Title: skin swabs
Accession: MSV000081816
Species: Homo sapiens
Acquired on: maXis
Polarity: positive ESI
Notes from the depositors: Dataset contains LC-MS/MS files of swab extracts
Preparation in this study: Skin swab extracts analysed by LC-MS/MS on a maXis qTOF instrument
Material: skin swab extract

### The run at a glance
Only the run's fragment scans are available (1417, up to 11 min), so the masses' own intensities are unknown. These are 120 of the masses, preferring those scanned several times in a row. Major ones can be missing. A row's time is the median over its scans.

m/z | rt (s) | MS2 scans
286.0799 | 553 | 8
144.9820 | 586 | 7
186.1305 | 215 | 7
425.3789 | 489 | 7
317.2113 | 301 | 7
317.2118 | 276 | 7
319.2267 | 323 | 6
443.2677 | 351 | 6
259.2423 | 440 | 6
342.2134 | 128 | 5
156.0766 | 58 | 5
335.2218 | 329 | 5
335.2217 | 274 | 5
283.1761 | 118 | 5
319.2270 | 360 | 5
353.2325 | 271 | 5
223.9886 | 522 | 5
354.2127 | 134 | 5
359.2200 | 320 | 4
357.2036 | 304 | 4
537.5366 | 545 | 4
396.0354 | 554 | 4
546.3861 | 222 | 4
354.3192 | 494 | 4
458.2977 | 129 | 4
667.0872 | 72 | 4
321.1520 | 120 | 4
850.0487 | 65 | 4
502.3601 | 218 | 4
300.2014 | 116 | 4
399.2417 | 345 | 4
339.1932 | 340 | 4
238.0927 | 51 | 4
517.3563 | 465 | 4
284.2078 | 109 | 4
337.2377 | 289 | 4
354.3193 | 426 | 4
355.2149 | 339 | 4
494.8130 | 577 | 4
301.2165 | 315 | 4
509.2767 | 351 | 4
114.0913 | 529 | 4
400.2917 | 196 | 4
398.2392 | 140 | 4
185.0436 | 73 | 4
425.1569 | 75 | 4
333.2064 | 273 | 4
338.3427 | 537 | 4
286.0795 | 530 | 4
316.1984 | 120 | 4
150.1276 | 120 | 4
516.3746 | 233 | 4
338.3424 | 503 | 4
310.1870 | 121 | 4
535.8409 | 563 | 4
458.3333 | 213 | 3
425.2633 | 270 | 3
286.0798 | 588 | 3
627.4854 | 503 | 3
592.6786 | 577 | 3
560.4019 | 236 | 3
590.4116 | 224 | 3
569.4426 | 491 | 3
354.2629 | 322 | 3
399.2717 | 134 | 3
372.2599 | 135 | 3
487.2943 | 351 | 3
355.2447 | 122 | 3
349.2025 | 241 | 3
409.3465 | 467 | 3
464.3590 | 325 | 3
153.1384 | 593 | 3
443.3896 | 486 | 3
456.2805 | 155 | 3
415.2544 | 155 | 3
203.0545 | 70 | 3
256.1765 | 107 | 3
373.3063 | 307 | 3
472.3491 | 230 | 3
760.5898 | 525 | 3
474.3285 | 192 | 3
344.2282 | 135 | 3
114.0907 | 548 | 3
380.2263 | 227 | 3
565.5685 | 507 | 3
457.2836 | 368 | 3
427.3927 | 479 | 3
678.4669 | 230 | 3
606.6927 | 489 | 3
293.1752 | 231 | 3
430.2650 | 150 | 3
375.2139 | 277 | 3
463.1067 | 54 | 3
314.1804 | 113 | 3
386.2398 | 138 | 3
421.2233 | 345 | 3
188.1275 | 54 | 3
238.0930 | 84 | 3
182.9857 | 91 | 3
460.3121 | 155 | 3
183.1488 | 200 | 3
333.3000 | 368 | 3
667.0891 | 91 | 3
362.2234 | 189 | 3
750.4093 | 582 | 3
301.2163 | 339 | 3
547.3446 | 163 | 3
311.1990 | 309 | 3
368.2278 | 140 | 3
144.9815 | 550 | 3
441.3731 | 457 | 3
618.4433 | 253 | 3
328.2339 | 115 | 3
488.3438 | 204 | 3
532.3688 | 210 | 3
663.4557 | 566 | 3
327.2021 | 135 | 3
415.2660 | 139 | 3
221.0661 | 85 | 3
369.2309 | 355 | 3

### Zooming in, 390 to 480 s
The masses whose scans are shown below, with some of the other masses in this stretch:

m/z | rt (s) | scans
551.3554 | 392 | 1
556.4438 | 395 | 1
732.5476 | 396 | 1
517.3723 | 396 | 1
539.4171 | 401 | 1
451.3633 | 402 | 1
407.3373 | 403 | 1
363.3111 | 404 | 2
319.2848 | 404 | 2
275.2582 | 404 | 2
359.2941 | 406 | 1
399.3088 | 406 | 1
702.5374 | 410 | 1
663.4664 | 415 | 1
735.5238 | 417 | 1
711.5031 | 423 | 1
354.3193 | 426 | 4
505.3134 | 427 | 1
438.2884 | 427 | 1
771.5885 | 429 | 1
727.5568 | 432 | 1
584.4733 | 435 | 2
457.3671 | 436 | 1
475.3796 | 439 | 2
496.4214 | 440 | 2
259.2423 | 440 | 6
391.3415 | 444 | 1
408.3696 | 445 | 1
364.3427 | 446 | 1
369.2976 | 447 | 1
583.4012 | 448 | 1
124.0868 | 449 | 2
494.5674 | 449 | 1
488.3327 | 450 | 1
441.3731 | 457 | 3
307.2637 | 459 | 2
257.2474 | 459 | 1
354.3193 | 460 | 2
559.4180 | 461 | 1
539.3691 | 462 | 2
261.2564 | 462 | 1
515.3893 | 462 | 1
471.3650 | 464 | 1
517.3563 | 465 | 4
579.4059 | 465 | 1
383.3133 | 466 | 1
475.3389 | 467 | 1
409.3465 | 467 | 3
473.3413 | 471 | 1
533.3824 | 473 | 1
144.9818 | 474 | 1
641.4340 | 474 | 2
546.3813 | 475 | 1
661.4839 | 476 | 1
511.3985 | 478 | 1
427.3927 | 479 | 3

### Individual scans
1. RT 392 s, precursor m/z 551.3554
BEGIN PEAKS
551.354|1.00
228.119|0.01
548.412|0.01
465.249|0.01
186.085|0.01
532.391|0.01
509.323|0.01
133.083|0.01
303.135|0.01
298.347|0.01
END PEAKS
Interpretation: The ion is C29H52NaO8+. Another ion of the same compound would help confirm this.

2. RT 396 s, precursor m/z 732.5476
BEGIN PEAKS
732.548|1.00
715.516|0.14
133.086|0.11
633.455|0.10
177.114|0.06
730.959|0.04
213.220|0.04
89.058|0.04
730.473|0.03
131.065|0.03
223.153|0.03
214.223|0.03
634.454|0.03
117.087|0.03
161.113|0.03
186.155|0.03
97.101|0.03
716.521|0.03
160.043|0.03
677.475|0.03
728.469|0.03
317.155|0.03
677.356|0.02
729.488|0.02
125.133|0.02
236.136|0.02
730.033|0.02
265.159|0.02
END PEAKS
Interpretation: Best ion formula, uncertain: C36H78NO13+. Estimated probability 0.74.
Assigned peaks:
  89.058: C4H9O2+
  97.101: C7H13+
  125.133: C9H17+
  133.086: C6H13O3+
  213.220: C14H29O+
  223.153: C10H23O5+
  265.159: C19H21O+
  633.455: C34H65O10+
  634.454: C33H64NO10+
  715.516: C36H75O13+ loss of NH3
  732.548: C36H78NO13+ (precursor)

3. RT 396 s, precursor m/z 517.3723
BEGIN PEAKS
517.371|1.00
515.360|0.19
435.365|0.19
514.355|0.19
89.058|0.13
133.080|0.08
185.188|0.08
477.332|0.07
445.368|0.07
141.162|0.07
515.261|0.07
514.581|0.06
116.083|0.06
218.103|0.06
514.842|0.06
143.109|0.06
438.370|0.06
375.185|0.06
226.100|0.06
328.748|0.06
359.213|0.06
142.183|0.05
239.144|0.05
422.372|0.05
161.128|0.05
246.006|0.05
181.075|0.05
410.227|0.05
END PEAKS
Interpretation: Best ion formula, uncertain: C26H54NaO8+. Another ion of the same compound would help confirm this.

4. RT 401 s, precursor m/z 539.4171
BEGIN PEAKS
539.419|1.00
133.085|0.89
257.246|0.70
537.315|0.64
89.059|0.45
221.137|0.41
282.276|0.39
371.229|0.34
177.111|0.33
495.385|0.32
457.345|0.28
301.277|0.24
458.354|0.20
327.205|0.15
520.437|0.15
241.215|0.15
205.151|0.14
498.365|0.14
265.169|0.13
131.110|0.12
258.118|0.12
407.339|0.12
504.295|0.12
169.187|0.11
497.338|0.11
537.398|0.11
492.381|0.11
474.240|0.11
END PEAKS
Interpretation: Ion C28H59O9+, likely [M+H]+ of C28H58O9; structure open.

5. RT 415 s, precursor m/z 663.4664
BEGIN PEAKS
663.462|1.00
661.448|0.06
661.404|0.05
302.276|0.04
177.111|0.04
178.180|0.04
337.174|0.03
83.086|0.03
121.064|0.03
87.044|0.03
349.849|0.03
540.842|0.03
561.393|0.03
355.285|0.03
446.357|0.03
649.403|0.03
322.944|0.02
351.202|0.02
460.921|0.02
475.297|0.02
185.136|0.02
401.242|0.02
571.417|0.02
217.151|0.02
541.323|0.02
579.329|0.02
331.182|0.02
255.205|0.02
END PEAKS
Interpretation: Best ion formula, uncertain: C33H68NaO11+. Another ion of the same compound would help confirm this.

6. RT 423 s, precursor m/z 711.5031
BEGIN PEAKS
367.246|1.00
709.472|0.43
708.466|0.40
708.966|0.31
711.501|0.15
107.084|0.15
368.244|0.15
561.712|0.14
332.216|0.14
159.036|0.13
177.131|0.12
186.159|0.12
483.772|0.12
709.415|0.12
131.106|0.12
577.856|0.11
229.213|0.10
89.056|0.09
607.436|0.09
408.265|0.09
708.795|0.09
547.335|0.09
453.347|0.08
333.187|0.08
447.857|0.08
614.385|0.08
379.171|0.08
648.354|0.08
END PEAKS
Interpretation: Best ion formula, uncertain: C38H72NaO10+. Another ion of the same compound would help confirm this. Some main peaks are unassigned, so the spectrum may be mixed.

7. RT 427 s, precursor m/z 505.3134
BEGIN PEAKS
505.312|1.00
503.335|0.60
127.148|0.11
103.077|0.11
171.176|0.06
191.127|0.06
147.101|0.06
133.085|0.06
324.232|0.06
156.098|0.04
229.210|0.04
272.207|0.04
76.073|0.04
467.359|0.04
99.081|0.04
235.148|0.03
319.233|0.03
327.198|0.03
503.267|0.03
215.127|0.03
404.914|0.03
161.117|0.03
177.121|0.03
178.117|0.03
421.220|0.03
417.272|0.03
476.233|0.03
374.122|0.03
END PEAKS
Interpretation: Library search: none. No formula scored well. Small ions: 127.148 C9H19+, 103.077 C5H11O2+.

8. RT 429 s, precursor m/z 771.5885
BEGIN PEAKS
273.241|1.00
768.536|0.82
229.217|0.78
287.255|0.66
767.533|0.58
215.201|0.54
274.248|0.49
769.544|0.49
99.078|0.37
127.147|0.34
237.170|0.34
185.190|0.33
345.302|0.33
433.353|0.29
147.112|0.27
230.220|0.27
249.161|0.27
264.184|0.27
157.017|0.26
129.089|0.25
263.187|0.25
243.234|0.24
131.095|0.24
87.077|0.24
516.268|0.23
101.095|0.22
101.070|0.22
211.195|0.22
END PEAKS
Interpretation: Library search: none. No formula scored well. Small ions: 127.147 C9H19+, 101.070 C4H9N2O+.

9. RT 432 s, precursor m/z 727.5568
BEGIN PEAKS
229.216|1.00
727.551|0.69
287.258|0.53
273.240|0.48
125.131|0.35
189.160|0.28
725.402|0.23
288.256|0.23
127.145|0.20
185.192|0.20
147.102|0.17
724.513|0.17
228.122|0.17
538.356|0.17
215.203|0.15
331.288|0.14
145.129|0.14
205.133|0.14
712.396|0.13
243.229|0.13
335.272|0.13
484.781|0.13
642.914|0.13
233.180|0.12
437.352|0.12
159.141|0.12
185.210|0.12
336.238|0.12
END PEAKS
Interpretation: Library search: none. No formula scored well. Small ions: 125.131 C9H17+.

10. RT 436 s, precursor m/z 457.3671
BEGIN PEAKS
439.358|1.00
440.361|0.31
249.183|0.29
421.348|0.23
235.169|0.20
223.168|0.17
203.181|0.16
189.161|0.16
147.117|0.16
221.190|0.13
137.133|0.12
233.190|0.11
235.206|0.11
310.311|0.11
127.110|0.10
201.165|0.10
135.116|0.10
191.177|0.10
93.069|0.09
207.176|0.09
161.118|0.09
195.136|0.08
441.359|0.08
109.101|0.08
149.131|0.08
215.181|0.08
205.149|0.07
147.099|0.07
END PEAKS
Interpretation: The ion is C30H49O3+. Estimated probability 1.00.
Assigned peaks:
  93.069: C7H9+
  109.101: C8H13+
  127.110: C8H15O+
  135.116: C10H15+
  137.133: C10H17+
  147.117: C11H15+
  149.131: C11H17+
  161.118: C8H17O3+
  191.177: C14H23+
  195.136: C12H19O2+
  201.165: C15H21+
  203.181: C15H23+
  207.176: C14H23O+
  215.181: C16H23+
  221.190: C15H25O+
  223.168: C14H23O2+
  233.190: C16H25O+
  235.169: C15H23O2+
  235.206: C16H27O+
  249.183: C16H25O2+
  421.348: C30H45O+ loss of 2 H2O
  439.358: C30H47O2+ loss of H2O

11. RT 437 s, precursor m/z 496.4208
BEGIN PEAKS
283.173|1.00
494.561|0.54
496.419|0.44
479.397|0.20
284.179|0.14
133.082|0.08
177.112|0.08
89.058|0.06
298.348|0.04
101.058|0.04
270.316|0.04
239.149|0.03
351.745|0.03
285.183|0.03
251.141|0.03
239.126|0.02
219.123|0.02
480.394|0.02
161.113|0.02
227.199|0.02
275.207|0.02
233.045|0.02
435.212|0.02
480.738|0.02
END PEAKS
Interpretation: Ion C26H58NO7+, likely [M+NH4]+ of C26H54O7; structure open. Estimated probability 0.91.
Candidates for C26H54O7 [M+NH4]+, with the chance of each:
  3,6,9,12,15,18-Hexaoxadotriacontan-1-ol, CCCCCCCCCCCCCCOCCOCCOCCOCCOCCOCCO (0.28)
  CCCCCCCCCCCCC(C)OCCOCCOCCOCCOCCOCCO (in silico) (0.05)
  something else (0.67)
Assigned peaks:
  283.173: C12H27O7+
  298.348: C20H44N+
  479.397: C26H55O7+ loss of NH3
  496.419: C26H58NO7+ (precursor)

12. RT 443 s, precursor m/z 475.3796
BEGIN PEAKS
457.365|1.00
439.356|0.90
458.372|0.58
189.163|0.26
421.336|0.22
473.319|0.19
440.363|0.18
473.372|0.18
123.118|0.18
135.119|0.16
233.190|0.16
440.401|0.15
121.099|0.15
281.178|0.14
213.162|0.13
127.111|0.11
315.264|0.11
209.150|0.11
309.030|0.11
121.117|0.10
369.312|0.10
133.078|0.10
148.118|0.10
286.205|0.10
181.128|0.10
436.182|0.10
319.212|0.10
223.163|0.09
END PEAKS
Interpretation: Best ion formula, uncertain: C30H51O4+. Estimated probability 0.87.
Assigned peaks:
  121.099: C9H13+
  123.118: C9H15+
  127.111: C8H15O+
  189.163: C14H21+
  213.162: C16H21+
  233.190: C16H25O+
  281.178: C16H25O4+
  369.312: C26H41O+
  439.356: C30H47O2+ loss of 2 H2O
  457.365: C30H49O3+ loss of H2O

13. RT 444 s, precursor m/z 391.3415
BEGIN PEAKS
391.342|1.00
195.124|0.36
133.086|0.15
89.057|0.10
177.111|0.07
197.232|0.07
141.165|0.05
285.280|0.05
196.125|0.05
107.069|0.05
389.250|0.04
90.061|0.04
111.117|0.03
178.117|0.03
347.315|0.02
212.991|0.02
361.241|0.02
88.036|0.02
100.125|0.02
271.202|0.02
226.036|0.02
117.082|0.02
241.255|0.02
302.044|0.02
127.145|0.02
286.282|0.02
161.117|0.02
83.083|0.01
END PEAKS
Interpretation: The ion is C22H47O5+. Estimated probability 1.00. Class: Organooxygen compounds. Possibly formed in the source.
Assigned peaks:
  107.069: C4H11O3+
  111.117: C8H15+
  141.165: C10H21+
  161.117: C8H17O3+
  195.124: C8H19O5+
  241.255: C16H33O+
  285.280: C18H37O2+
  347.315: C20H43O4+ loss of C2H4O
  391.342: C22H47O5+ (precursor)

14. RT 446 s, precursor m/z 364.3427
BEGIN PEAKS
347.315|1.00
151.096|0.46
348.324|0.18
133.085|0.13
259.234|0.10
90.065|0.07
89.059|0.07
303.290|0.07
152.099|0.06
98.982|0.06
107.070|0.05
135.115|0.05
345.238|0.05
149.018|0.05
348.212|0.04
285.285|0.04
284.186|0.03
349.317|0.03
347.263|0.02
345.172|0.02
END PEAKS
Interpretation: Ion C20H46NO4+, likely [M+NH4]+ of C20H42O4; structure open. Estimated probability 0.96. Class: Organooxygen compounds.
Candidates for C20H42O4 [M+NH4]+, with the chance of each:
  2-[2-(2-tetradecoxyethoxy)ethoxy]ethanol, CCCCCCCCCCCCCCOCCOCCOCCO (0.47)
  something else (0.53)
Assigned peaks:
  107.070: C4H11O3+
  135.115: C10H15+
  151.096: C6H15O4+
  303.290: C18H39O3+ loss of C2H7NO
  347.315: C20H43O4+ loss of NH3

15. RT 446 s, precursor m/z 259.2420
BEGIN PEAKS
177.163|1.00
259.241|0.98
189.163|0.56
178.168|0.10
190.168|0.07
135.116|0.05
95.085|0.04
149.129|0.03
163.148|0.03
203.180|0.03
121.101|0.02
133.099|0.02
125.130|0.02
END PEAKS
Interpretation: The ion is C19H31+. Estimated probability 1.00.
Candidates, with the chance of each:
  5alpha-Androstan-3beta-ol, CC12CCCC1C1CCC3CC(O)CCC3(C)C1CC2 as [M+H-H2O]+ (0.08)
  CCCC=CC=C(C)C=CC1=C(C)CCCC1(C)C as [M+H]+ (0.05)
  something else (0.87)
Assigned peaks:
  95.085: C7H11+
  135.116: C10H15+
  177.163: C13H21+ loss of C6H10
  189.163: C14H21+ loss of C5H10
  259.241: C19H31+ (precursor)

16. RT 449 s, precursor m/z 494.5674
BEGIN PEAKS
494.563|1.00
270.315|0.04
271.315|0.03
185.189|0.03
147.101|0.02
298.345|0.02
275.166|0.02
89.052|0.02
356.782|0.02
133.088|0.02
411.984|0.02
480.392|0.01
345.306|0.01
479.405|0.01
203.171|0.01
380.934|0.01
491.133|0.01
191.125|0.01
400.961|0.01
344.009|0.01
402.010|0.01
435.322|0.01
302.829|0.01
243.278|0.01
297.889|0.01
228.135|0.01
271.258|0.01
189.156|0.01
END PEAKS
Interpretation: Best ion formula, uncertain: C34H72N+. A better scan would help confirm this.

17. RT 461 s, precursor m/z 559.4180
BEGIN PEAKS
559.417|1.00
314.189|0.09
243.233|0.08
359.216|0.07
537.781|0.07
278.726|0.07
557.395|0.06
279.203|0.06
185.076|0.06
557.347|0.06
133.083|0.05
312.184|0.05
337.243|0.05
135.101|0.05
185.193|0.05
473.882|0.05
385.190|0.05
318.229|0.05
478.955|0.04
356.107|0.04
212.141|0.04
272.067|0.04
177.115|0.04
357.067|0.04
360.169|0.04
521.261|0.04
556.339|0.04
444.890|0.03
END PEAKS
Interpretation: The ion is C29H60NaO8+. Another ion of the same compound would help confirm this.

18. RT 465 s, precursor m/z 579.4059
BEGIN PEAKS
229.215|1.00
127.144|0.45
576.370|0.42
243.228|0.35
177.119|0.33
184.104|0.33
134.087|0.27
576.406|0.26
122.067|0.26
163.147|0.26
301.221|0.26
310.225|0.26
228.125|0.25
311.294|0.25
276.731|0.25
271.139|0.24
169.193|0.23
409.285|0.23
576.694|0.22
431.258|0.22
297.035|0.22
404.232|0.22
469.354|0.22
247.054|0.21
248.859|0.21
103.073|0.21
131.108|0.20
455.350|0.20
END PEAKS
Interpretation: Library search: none. No formula scored well. Small ions: 169.193 C12H25+.

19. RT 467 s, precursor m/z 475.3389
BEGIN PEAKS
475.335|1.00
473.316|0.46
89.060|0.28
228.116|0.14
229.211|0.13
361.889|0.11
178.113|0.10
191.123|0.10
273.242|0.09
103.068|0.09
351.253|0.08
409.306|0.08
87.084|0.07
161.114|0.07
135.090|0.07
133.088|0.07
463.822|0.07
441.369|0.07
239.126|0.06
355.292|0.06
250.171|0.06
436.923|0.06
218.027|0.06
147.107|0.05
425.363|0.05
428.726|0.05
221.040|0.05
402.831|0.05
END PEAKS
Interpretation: The ion is C27H48NaO5+. Another ion of the same compound would help confirm this.

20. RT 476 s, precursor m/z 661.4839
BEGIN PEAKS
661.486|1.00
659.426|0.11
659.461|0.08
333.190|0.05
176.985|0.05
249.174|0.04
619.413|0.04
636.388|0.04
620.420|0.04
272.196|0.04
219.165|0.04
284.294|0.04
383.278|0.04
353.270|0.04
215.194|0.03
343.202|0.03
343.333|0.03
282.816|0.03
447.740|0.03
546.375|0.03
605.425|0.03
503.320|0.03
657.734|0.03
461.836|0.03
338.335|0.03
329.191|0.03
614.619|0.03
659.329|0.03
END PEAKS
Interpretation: Best ion formula, uncertain: C34H70NaO10+. Another ion of the same compound would help confirm this.

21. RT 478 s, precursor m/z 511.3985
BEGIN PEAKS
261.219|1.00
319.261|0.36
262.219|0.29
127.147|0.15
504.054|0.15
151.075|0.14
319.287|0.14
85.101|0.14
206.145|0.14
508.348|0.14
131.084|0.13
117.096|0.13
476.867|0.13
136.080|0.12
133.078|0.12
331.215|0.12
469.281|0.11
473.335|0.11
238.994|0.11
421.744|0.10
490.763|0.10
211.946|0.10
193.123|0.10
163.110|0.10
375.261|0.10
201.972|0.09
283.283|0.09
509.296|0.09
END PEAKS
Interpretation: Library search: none. No formula scored well. Small ions: 127.147 C9H19+, 85.101 C6H13+.

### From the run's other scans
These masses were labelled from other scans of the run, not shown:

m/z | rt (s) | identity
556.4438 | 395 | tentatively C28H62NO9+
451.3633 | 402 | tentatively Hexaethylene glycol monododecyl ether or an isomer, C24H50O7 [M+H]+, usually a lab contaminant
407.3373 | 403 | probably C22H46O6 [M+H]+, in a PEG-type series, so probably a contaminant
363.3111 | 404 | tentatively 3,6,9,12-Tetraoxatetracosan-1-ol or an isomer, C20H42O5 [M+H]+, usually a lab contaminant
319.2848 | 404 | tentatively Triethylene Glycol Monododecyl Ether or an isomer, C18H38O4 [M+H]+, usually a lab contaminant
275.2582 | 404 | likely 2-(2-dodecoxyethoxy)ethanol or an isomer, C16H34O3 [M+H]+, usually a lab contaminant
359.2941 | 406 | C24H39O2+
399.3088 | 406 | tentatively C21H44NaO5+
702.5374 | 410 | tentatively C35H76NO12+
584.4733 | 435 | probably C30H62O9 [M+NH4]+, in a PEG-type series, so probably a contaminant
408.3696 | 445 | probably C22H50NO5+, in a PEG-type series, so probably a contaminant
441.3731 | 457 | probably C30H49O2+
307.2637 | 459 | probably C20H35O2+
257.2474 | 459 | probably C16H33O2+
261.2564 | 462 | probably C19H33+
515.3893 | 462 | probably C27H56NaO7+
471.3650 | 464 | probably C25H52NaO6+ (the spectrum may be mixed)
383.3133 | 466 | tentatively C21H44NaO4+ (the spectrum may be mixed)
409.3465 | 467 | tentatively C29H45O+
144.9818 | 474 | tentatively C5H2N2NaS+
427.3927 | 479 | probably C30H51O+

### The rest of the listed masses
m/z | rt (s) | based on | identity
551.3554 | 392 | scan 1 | probably C29H52NaO8+
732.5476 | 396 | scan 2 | tentatively C36H78NO13+
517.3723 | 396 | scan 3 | tentatively C26H54NaO8+
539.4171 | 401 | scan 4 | probably C28H58O9 [M+H]+
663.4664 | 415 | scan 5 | tentatively C33H68NaO11+
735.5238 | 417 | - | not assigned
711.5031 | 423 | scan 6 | tentatively C38H72NaO10+ (the spectrum may be mixed)
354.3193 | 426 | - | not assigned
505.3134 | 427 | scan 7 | not assigned
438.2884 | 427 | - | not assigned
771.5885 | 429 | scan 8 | not assigned
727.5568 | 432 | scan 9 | not assigned
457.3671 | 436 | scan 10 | C30H49O3+
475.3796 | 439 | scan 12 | tentatively C30H51O4+
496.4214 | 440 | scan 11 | probably C26H54O7 [M+NH4]+, in a PEG-type series, so probably a contaminant
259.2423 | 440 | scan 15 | C19H31+
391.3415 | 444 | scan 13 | C22H47O5+
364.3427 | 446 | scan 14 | probably C20H42O4 [M+NH4]+, in a PEG-type series, so probably a contaminant
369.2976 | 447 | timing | probably [M+Na]+ of the molecule that gives 364.3427 (C20H42O4), in a PEG-type series, so probably a contaminant
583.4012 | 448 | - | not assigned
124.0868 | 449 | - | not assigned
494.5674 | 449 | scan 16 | tentatively C34H72N+
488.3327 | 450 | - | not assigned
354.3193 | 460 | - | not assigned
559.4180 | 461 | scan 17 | probably C29H60NaO8+
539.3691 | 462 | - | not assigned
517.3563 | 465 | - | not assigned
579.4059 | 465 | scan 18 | not assigned
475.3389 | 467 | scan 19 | probably C27H48NaO5+
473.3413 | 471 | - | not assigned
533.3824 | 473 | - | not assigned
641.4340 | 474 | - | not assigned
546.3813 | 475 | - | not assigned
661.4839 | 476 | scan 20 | tentatively C34H70NaO10+
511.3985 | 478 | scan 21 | not assigned

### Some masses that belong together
- At 446 s, 2 masses probably come from one molecule, C20H42O4, in a PEG-type series, so probably a contaminant: 364.3427 [M+NH4]+ and 369.2976 [M+Na]+.